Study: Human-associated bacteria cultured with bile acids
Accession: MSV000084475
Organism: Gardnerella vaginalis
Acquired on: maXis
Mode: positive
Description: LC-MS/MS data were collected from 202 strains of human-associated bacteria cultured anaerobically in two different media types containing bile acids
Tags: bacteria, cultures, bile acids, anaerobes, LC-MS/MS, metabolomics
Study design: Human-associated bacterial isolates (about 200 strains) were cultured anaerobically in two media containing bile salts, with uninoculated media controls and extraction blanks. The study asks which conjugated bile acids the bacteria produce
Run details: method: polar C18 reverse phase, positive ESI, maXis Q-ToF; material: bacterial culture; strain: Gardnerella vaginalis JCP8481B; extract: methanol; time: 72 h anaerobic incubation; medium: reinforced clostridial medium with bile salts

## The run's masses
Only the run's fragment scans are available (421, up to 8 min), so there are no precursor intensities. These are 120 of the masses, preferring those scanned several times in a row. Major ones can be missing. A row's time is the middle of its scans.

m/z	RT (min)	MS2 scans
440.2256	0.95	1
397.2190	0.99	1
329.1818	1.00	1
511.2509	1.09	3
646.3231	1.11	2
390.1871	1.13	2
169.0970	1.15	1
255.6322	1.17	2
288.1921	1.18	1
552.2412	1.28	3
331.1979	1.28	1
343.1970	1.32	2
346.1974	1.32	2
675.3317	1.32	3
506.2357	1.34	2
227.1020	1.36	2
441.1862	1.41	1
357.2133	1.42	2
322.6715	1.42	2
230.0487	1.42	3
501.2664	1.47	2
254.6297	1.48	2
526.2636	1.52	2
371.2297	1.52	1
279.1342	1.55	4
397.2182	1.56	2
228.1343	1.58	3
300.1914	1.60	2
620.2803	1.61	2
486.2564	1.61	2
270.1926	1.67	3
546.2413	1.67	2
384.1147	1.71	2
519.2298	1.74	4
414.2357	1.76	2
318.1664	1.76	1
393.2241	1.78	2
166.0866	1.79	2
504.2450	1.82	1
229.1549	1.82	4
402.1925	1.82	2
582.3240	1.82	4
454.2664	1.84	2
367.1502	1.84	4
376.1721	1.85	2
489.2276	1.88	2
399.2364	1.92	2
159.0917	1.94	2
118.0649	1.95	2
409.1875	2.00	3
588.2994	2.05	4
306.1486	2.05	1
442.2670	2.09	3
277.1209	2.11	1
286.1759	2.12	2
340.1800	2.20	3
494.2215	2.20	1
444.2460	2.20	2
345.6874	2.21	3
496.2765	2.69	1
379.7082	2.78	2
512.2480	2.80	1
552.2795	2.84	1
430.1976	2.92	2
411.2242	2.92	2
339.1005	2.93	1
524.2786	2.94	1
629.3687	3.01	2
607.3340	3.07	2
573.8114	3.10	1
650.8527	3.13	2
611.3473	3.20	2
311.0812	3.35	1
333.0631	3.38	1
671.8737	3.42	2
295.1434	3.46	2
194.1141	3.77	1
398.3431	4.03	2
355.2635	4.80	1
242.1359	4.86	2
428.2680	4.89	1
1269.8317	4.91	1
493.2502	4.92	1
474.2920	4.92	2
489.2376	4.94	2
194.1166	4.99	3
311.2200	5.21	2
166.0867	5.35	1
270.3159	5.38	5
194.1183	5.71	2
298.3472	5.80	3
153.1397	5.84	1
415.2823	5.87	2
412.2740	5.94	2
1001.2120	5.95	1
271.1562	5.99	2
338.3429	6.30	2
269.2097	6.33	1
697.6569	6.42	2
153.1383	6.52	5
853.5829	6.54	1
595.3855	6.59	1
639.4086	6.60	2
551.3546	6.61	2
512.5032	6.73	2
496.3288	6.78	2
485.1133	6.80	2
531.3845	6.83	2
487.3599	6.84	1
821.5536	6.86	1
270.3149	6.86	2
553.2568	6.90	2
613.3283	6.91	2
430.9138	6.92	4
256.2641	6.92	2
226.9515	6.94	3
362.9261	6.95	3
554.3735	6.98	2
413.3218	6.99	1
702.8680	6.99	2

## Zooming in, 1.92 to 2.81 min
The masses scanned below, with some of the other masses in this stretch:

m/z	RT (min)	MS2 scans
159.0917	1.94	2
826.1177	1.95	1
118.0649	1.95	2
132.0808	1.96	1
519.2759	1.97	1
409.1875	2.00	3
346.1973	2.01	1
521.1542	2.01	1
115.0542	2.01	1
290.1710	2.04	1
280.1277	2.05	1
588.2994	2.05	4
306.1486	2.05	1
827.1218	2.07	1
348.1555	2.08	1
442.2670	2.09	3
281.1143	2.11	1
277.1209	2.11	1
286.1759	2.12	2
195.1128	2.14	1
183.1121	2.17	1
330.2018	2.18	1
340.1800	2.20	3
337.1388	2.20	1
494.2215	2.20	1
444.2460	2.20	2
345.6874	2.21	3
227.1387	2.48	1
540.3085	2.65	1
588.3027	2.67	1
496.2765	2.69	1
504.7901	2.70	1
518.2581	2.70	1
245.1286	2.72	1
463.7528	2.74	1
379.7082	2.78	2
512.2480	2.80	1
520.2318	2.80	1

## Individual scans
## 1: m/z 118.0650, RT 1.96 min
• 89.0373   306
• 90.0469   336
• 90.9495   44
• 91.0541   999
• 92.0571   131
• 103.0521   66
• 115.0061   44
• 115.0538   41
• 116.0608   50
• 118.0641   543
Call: Composition C8H8N+; not identified further. This scan alone may not settle the call. Confidence 0.98.
Assigned peaks: 91.0541 = C7H7+ loss of HCN; 90.0469 = C7H6+•

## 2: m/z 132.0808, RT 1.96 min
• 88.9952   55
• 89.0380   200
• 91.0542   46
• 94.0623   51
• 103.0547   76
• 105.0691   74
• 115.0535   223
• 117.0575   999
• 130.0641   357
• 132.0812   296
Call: Composition C9H10N+; not identified further. This scan alone may not settle the call. Confidence 0.98.
Assigned peaks: 132.0812 = C9H10N+ (precursor); 117.0575 = C8H7N+•; 115.0535 = C9H7+ loss of NH3; 105.0691 = C8H9+ loss of HCN; 103.0547 = C8H7+ loss of CH3N; 91.0542 = C7H7+ loss of C2H3N; 89.0380 = C7H5+ loss of C2H5N

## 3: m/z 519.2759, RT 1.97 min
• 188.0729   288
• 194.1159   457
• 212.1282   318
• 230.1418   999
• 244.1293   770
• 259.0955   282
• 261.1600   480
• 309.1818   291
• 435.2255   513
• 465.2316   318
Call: No annotation.

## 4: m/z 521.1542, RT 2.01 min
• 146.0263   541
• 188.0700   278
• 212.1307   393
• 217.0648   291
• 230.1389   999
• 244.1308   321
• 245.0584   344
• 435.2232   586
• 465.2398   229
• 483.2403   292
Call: Best ion formula, uncertain: C19H29N4O11S+. Confidence 0.58.
Assigned peaks: 230.1389 = C11H20NO4+; 212.1307 = C14H16N2+•; 188.0700 = C11H10NO2+; 146.0263 = C5H8NO2S+

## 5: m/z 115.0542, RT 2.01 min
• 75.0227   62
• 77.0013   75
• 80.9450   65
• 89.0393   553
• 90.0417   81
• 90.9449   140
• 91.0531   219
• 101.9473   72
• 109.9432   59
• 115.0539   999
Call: Best ion formula, uncertain: C9H7+. This scan alone may not settle the call.

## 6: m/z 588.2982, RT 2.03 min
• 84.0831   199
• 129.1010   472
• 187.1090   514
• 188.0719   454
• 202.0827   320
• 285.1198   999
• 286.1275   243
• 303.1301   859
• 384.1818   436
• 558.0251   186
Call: Likely formula C24H41N7O10 ([M+H]+, ion C24H42N7O10+). This scan alone may not settle the call. Confidence 0.89.
Assigned peaks: 285.1198 = C11H17N4O5+

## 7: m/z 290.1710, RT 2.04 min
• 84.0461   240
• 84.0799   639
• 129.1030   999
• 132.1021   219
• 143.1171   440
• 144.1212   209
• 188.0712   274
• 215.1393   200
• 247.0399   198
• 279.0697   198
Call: Composition C12H24N3O5+; not identified further. This scan alone may not settle the call. Confidence 0.94.
Assigned peaks: 215.1393 = C10H19N2O3+ loss of C2H5NO2; 143.1171 = C7H15N2O+ loss of C5H9NO4; 132.1021 = C6H14NO2+ loss of C6H10N2O3; 129.1030 = C6H13N2O+ loss of C6H11NO4; 84.0799 = C5H10N+
Chance of each structure for C12H23N3O5 [M+H]+: Thr-Gly-Ile, CCC(C)C(NC(=O)CNC(=O)C(N)C(C)O)C(=O)O 6%; Thr-Gly-Leu, CC(C)CC(NC(=O)CNC(=O)C(N)C(C)O)C(=O)O 6%; Ser-Ala-Ile, CCC(C)C(NC(=O)C(C)NC(=O)C(N)CO)C(=O)O 5%; Ala-Ser-Ile, CCC(C)C(NC(=O)C(CO)NC(=O)C(C)N)C(=O)O 4%; other 79%

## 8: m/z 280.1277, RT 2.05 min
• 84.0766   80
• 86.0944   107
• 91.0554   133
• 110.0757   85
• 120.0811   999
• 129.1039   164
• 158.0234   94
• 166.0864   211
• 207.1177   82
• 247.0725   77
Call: Likely formula C13H17N3O4 ([M+H]+, ion C13H18N3O4+). This scan alone may not settle the call. Confidence 0.83.
Assigned peaks: 166.0864 = C9H12NO2+ loss of C4H6N2O2; 120.0811 = C8H10N+ loss of C5H8N2O4
Chance of each structure for C13H17N3O4 [M+H]+: Gly-Gly-Phe, NCC(=O)NCC(=O)NC(Cc1ccccc1)C(=O)O 26%; Phe-Gly-Gly, NC(Cc1ccccc1)C(=O)NCC(=O)NCC(=O)O 7%; asparaginyl-phenylalanine, NC(=O)CC(N)C(=O)NC(Cc1ccccc1)C(=O)O 4%; NC(=O)NCCC(=O)NC(Cc1ccccc1)C(=O)O (in silico) 3%; other 60%

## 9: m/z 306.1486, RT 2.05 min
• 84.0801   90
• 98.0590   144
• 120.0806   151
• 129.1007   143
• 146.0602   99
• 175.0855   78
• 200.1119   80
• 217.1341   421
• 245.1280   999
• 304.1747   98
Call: Best ion formula, uncertain: C12H24N3O4S+. This scan alone may not settle the call. Much of the strong signal is not assigned to this ion.

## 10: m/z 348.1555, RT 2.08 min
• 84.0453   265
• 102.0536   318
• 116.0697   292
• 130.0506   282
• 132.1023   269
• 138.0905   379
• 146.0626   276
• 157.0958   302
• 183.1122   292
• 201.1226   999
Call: Best ion formula, uncertain: C17H22N3O5+. Confidence 0.55.
Assigned peaks: 201.1226 = C9H17N2O3+ loss of C8H5NO2; 183.1122 = C9H15N2O2+ loss of C8H7NO3; 138.0905 = C8H12NO+; 132.1023 = C6H14NO2+; 130.0506 = C5H8NO3+; 116.0697 = C5H10NO2+; 84.0453 = C4H6NO+

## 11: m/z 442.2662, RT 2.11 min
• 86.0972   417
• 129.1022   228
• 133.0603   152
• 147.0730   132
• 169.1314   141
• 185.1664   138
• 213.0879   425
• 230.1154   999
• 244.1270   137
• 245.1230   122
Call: Best ion formula, uncertain: C20H36N5O6+. Confidence 0.66.
Assigned peaks: 245.1230 = C9H17N4O4+ loss of C11H19NO2; 213.0879 = C9H13N2O4+; 133.0603 = C4H9N2O3+; 129.1022 = C6H13N2O+; 86.0972 = C5H12N+

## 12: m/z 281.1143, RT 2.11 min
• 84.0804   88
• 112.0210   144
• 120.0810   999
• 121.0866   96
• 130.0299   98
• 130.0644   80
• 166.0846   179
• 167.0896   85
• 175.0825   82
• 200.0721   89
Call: [M+H]+ of C13H16N2O5; a weak lead is Asp-Phe, NC(CC(=O)O)C(=O)NC(Cc1ccccc1)C(=O)O or something close to it. Confidence 0.56. Class: Carboxylic acids and derivatives.
Assigned peaks: 130.0644 = C9H8N+ loss of C4H9NO5; 120.0810 = C8H10N+ loss of C5H7NO5; 84.0804 = C5H10N+ loss of C8H7NO5

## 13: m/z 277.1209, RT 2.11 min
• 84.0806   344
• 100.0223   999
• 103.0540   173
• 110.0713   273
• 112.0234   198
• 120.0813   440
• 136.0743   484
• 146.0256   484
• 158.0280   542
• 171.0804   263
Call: By mass alone: 120.0813 C8H10N+, 103.0540 C8H7+, 84.0806 C5H10N+. Often a marker: 120.0813 (phenylalanine immonium), 84.0806 (lysine or pipecolate immonium); isomers are possible.

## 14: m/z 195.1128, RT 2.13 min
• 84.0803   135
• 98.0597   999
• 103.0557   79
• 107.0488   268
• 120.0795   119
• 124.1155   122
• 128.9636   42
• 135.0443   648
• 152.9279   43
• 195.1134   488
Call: Composition C10H15N2O2+; not identified further. This scan alone may not settle the call. Confidence 0.96.
Assigned peaks: 195.1134 = C10H15N2O2+ (precursor); 135.0443 = C8H7O2+ loss of C2H8N2; 107.0488 = C7H7O+ loss of C3H8N2O; 98.0597 = C5H8NO+ loss of C5H7NO; 84.0803 = C5H10N+ loss of C5H5NO2

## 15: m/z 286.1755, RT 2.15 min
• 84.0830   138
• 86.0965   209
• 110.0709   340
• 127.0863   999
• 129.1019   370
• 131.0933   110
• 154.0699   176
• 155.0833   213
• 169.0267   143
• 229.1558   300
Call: Likely formula C13H23N3O4 ([M+H]+, ion C13H24N3O4+). Confidence 0.82.
Assigned peaks: 229.1558 = C11H21N2O3+ loss of C2H3NO; 129.1019 = C6H13N2O+ loss of C7H11NO3; 127.0863 = C6H11N2O+ loss of C7H13NO3; 110.0709 = C5H8N3+ loss of C8H16O4; 86.0965 = C5H12N+
Chance of each structure for C13H23N3O4 [M+H]+: Gly-Pro-Ile, CCC(C)C(NC(=O)C1CCCN1C(=O)CN)C(=O)O 10%; Gly-Pro-Leu, CC(C)CC(NC(=O)C1CCCN1C(=O)CN)C(=O)O 4%; other 86%

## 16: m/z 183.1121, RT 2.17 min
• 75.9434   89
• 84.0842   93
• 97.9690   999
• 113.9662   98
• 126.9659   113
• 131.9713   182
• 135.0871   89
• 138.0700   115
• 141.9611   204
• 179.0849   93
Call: Best ion formula, uncertain: C9H15N2O2+. This scan alone may not settle the call. Much of the strong signal is not assigned to this ion.

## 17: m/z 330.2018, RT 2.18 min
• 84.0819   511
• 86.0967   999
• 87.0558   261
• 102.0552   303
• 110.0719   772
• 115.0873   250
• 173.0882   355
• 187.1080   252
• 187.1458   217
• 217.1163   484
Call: Likely formula C15H27N3O5 ([M+H]+, ion C15H28N3O5+). This scan alone may not settle the call. Confidence 0.74.
Assigned peaks: 187.1080 = C8H15N2O3+ loss of C7H13NO2; 115.0873 = C5H11N2O+; 110.0719 = C5H8N3+; 102.0552 = C4H8NO2+; 87.0558 = C3H7N2O+; 86.0967 = C5H12N+
Chance of each structure for C15H27N3O5 [M+H]+: Ile-Pro-Thr, CCC(C)C(N)C(=O)N1CCCC1C(=O)NC(C(=O)O)C(C)O 31%; Leu-Pro-Thr, CC(C)CC(N)C(=O)N1CCCC1C(=O)NC(C(=O)O)C(C)O 11%; Ile-Thr-Pro, CCC(C)C(N)C(=O)NC(C(=O)N1CCCC1C(=O)O)C(C)O 7%; other 51%

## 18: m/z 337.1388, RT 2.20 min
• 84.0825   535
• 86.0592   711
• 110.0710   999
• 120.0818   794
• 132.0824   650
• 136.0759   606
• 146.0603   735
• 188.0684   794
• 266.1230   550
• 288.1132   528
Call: Best ion formula, uncertain: C16H21N2O6+. This scan alone may not settle the call.

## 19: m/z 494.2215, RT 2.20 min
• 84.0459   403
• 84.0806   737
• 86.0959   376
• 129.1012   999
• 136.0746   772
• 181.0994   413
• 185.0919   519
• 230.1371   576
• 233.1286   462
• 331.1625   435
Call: By mass alone: 86.0959 C5H12N+, 84.0806 C5H10N+. Often a marker: 86.0959 (leucine or isoleucine immonium), 84.0806 (lysine or pipecolate immonium); isomers are possible.

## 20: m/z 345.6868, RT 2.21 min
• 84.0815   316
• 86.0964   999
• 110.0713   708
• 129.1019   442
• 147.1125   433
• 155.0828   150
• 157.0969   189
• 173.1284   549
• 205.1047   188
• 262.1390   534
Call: By mass alone: 86.0964 C5H12N+, 84.0815 C5H10N+. Often a marker: 86.0964 (leucine or isoleucine immonium), 84.0815 (lysine or pipecolate immonium); isomers are possible.

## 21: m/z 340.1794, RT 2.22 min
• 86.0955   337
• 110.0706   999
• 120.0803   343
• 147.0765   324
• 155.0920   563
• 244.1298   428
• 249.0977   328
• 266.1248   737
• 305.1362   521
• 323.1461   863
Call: By mass alone: 155.0920 C6H11N4O+, 120.0803 C8H10N+, 110.0706 C5H8N3+, 86.0955 C5H12N+. Often a marker: 120.0803 (phenylalanine immonium), 110.0706 (histidine immonium), 86.0955 (leucine or isoleucine immonium); isomers are possible.

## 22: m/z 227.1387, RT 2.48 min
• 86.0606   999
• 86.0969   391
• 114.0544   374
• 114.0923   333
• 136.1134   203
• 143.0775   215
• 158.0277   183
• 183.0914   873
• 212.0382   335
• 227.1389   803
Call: Composition C11H19N2O3+; not identified further. This scan alone may not settle the call.

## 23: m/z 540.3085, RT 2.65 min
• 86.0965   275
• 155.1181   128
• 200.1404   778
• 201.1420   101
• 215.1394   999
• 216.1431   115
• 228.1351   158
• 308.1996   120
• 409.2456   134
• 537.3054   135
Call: By mass alone: 155.1181 C8H15N2O+, 86.0965 C5H12N+. Often a marker: 86.0965 (leucine or isoleucine immonium); isomers are possible.

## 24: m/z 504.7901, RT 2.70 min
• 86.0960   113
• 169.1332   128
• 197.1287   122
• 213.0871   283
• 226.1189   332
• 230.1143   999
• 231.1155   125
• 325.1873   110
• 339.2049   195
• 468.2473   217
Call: By mass alone: 86.0960 C5H12N+.

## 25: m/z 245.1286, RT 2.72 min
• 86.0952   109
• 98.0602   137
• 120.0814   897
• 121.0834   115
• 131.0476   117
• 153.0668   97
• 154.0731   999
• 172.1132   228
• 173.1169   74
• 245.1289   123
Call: Composition C14H17N2O2+; not identified further. This scan alone may not settle the call. Confidence 0.97.
Assigned peaks: 245.1289 = C14H17N2O2+ (precursor); 154.0731 = C7H10N2O2+•; 120.0814 = C8H10N+ loss of C6H7NO2; 98.0602 = C5H8NO+ loss of C9H9NO
Chance of each structure for C14H16N2O2 [M+H]+: cyclo(L-Phe-D-Pro), O=C1NC(Cc2ccccc2)C(=O)N2CCCC12 25%; other 75%

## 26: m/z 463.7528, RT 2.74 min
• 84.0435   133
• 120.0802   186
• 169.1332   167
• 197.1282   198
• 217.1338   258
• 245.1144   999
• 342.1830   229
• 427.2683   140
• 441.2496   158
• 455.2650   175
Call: By mass alone: 120.0802 C8H10N+, 84.0435 C4H6NO+. Often a marker: 120.0802 (phenylalanine immonium); isomers are possible.

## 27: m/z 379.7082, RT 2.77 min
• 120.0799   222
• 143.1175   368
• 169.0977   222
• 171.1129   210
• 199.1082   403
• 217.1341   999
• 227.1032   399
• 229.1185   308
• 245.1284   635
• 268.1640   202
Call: By mass alone: 120.0799 C8H10N+. Often a marker: 120.0799 (phenylalanine immonium); isomers are possible.

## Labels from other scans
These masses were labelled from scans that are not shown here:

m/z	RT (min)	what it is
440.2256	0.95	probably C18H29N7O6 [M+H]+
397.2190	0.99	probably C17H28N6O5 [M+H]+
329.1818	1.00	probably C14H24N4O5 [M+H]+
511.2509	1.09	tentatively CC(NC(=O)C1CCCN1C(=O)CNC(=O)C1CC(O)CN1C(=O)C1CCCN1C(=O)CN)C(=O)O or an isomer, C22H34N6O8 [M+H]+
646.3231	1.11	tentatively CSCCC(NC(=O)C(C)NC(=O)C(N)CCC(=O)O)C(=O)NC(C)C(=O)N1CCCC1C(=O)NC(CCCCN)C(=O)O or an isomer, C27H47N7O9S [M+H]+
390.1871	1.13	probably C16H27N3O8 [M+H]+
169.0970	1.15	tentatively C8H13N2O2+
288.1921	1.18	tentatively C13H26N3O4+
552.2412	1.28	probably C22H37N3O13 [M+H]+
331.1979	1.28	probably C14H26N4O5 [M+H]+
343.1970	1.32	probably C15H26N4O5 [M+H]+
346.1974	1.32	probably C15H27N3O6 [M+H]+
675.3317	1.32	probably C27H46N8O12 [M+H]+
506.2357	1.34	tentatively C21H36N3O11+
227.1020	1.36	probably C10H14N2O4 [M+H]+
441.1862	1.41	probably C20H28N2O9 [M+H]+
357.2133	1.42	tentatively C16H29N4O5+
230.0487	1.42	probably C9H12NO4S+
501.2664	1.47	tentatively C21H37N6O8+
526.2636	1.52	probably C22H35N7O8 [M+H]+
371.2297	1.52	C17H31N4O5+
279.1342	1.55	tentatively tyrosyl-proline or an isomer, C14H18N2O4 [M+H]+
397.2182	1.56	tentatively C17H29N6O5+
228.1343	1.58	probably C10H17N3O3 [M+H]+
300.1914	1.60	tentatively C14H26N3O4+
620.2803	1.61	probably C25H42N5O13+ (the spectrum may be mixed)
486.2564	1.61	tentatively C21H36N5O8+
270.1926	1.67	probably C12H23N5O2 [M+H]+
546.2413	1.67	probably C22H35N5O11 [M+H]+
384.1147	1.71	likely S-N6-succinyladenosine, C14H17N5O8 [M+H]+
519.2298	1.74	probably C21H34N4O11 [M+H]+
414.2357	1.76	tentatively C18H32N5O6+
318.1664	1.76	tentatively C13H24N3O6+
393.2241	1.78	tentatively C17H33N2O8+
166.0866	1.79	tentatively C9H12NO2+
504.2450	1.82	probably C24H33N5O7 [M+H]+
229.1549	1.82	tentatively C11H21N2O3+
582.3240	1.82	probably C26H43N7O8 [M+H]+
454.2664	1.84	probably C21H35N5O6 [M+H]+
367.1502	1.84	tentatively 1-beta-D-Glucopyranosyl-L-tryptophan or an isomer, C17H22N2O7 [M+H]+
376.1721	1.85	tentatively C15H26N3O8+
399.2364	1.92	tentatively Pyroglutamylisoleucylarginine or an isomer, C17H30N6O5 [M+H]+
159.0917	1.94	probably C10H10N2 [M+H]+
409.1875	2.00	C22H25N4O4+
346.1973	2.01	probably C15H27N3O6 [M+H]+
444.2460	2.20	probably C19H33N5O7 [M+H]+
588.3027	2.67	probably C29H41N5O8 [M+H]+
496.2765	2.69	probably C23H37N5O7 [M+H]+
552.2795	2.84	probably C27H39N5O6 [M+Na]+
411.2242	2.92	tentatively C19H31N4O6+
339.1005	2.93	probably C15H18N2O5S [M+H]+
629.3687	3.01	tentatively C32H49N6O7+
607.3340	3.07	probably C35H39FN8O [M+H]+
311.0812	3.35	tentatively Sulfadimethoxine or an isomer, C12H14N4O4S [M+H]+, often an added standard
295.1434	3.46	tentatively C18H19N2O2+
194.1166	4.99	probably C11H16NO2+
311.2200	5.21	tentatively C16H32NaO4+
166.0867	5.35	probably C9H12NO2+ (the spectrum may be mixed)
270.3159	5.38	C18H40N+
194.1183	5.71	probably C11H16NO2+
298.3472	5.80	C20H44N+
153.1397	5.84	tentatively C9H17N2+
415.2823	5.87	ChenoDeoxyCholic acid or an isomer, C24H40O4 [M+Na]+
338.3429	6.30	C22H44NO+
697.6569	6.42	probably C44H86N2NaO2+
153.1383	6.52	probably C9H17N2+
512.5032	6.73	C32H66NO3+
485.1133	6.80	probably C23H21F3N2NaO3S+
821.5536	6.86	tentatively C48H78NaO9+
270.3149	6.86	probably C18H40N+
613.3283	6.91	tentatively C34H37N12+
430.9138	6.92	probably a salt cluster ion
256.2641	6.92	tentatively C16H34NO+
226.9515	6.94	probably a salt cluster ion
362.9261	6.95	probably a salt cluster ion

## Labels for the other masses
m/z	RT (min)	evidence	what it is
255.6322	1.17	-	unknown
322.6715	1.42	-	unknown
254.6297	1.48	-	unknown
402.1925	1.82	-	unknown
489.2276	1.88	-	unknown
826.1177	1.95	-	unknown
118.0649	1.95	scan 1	probably C8H8N+
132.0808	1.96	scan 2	probably C9H10N+
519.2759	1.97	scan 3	unknown
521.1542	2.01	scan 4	tentatively C19H29N4O11S+
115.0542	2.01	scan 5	tentatively C9H7+
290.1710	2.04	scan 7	probably C12H24N3O5+
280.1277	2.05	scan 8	probably C13H17N3O4 [M+H]+
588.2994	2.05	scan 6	probably C24H41N7O10 [M+H]+
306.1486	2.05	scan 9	tentatively C12H24N3O4S+ (the spectrum may be mixed)
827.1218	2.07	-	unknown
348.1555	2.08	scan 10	tentatively C17H22N3O5+
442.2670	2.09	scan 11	tentatively C20H36N5O6+
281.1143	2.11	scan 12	tentatively Asp-Phe or an isomer, C13H16N2O5 [M+H]+
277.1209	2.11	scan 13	unknown
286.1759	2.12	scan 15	probably C13H23N3O4 [M+H]+
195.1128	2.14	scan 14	probably C10H15N2O2+
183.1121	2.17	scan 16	tentatively C9H15N2O2+ (the spectrum may be mixed)
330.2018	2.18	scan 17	probably C15H27N3O5 [M+H]+
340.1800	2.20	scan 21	unknown
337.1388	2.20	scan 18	tentatively C16H21N2O6+
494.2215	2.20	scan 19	unknown
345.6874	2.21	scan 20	unknown
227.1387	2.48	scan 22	probably C11H19N2O3+
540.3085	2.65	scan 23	unknown
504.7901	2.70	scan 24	unknown
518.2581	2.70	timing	probably [M+Na]+ of the molecule that gives 496.2765 (C23H37N5O7)
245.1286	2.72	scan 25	probably C14H17N2O2+
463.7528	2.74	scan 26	unknown
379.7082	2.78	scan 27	unknown
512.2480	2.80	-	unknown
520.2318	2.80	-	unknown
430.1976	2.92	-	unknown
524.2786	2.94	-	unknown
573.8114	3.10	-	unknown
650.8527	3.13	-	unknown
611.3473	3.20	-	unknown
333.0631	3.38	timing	probably [M+Na]+ of the molecule that gives 311.0812 (tentatively Sulfadimethoxine or an isomer), often an added standard
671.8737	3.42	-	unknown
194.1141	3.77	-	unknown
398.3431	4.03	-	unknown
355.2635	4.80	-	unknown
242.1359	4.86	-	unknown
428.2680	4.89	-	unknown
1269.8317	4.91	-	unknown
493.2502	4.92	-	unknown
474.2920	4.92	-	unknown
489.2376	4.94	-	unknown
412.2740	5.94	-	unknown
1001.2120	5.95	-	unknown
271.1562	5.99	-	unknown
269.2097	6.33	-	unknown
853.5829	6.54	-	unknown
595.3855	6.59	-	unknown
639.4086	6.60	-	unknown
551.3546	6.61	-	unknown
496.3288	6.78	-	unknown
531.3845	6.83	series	probably an ethoxylated polymer, in a series with steps of C2H4O
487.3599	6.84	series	probably an ethoxylated polymer, in a series with steps of C2H4O
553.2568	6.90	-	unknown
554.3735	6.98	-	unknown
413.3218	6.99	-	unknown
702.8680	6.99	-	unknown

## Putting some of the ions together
- At 2.69 min, 2 masses probably come from one molecule, C23H37N5O7: 496.2765 [M+H]+ and 518.2581 [M+Na]+.
- At 3.35 min, 2 masses probably come from one molecule, tentatively Sulfadimethoxine or an isomer (C12H14N4O4S), often an added standard: 311.0812 [M+H]+ and 333.0631 [M+Na]+.